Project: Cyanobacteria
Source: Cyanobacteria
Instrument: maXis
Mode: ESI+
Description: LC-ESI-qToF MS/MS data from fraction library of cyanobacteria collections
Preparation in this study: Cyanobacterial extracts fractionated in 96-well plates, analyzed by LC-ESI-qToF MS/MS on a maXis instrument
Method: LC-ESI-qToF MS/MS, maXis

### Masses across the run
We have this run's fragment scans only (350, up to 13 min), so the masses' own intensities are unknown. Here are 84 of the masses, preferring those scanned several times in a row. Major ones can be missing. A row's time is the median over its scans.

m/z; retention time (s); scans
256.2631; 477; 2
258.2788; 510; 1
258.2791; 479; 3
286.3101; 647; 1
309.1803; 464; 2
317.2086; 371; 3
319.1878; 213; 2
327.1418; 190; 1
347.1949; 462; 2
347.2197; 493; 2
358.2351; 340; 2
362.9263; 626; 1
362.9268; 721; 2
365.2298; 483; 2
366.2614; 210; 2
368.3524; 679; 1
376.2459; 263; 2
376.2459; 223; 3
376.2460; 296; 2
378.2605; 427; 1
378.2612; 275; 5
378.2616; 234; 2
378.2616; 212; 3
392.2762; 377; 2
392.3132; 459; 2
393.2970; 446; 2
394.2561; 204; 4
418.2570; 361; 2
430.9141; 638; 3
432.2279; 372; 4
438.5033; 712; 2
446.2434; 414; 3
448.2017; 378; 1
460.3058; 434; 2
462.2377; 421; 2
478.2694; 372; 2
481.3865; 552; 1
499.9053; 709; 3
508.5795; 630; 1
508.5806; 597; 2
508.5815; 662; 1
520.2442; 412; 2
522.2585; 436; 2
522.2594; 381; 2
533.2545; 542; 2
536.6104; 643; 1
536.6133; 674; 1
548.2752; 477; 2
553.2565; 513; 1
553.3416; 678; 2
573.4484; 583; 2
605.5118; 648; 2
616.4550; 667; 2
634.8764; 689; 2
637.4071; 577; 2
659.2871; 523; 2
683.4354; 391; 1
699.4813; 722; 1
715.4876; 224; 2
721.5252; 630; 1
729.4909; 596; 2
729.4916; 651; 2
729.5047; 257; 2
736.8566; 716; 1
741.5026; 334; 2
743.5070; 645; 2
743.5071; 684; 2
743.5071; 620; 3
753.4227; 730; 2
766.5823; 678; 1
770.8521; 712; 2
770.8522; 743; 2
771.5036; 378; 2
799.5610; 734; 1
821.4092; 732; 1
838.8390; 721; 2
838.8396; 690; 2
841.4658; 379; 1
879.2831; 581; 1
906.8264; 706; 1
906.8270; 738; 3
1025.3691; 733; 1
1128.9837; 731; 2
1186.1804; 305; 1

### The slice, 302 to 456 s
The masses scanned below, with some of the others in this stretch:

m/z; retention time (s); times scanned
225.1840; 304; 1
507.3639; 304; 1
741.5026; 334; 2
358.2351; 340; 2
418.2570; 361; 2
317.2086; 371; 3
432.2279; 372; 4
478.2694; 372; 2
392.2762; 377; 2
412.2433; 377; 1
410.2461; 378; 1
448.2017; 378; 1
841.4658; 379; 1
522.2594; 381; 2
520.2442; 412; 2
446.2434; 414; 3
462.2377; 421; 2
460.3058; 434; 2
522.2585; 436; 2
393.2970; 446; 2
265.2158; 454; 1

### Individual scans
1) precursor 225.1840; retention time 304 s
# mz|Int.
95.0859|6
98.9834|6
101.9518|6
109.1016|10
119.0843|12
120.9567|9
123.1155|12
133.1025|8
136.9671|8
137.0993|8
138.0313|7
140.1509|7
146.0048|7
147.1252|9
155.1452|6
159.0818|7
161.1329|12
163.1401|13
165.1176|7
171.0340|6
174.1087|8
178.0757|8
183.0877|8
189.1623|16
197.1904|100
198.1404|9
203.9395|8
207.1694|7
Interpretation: Tentative composition C14H25O2+. Estimated probability 0.59.
Assigned peaks: 197.1904 C13H25O+; 189.1623 C14H21+; 161.1329 C12H17+; 123.1155 C9H15+; 119.0843 C9H11+; 109.1016 C8H13+; 95.0859 C7H11+

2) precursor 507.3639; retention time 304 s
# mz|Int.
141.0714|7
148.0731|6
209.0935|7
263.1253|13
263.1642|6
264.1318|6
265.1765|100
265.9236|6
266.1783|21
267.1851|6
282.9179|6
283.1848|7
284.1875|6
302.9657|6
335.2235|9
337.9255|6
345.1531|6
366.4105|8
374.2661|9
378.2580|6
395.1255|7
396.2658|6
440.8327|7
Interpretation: Tentative composition C28H52NaO6+. This ion alone may not settle the call. Estimated probability 0.62.
Assigned peaks: 283.1848 C14H28NaO4+; 141.0714 C11H9+

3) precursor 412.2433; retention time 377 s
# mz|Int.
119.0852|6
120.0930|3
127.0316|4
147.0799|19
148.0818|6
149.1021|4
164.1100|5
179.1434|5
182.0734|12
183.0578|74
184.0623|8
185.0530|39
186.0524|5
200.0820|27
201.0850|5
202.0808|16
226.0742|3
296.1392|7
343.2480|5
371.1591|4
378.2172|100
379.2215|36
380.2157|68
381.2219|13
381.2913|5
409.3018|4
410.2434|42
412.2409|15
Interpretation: Tentative composition C23H37ClNO3+. What was isolated is the M+2 isotope of that ion. Estimated probability 0.50.

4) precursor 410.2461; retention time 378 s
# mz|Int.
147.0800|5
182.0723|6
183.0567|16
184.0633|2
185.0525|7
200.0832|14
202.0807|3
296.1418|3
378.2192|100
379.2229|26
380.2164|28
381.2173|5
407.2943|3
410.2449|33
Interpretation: Tentatively Malyngamide Y, CCCCCC(CC=CCCC(=O)NCC(=CCl)C1=CCCC(C)C1=O)OC or a related isomer (C23H36ClNO3, [M+H]+). Estimated probability 0.50.
Possible structures for C23H36ClNO3 [M+H]+ (probability): 29% Malyngamide Y, CCCCCC(CC=CCCC(=O)NCC(=CCl)C1=CCCC(C)C1=O)OC; 3% CCCCCC(CC=CCCC(=O)NCCC(=CCl)C1=CCCCC1=O)OC (in silico); 68% none of these
Assigned peaks: 410.2449 C23H37ClNO3+ (precursor); 378.2192 C22H33ClNO2+; 200.0832 C10H15ClNO+; 183.0567 C10H12ClO+; 182.0723 C10H13ClN+; 147.0800 C10H11O+

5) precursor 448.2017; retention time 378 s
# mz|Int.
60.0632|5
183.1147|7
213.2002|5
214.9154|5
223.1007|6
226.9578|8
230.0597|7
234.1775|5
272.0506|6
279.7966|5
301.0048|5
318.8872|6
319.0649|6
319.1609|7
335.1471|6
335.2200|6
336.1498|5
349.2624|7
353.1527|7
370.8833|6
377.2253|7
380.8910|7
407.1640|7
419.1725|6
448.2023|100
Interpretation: Elutes with scan 4, and the two masses fit one molecule, C23H36ClNO3, as [M+H]+ there and [M+K]+ here. That would make the ion C23H36ClKNO3+.

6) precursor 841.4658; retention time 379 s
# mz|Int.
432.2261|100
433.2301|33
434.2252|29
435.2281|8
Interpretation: Comes out with scan 4, and together they fit one molecule, C23H36ClNO3, as [M+H]+ there and [2M+Na]+ here. So this ion is probably C46H72Cl2N2NaO6+.

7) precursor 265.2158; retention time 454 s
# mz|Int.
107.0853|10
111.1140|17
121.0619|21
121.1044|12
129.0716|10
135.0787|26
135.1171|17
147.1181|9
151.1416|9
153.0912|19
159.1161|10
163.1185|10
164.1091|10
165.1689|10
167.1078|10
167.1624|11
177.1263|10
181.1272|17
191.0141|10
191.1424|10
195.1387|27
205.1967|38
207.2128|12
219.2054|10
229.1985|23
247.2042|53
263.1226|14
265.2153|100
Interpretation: Tentative composition C17H29O2+.

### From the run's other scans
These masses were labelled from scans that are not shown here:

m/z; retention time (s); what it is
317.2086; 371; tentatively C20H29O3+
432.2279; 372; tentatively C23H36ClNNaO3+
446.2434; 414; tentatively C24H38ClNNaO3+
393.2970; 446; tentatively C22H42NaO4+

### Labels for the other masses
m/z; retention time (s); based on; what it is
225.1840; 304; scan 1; tentatively C14H25O2+
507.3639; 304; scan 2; tentatively C28H52NaO6+
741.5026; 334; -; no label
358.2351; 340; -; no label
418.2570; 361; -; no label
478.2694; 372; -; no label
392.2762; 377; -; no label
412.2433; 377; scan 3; perhaps an isotope peak of C23H37ClNO3+
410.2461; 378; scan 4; tentatively Malyngamide Y or an isomer, C23H36ClNO3 [M+H]+
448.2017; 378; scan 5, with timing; probably [M+K]+ of the molecule that gives 410.2461 (tentatively Malyngamide Y or an isomer)
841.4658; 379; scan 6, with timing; probably [2M+Na]+ of the molecule that gives 410.2461 (tentatively Malyngamide Y or an isomer)
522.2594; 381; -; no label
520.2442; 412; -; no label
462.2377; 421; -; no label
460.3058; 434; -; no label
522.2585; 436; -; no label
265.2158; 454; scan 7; tentatively C17H29O2+

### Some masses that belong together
- At 378 s, 3 masses probably come from one molecule, tentatively Malyngamide Y or an isomer (C23H36ClNO3): 410.2461 [M+H]+, 448.2017 [M+K]+ and 841.4658 [2M+Na]+.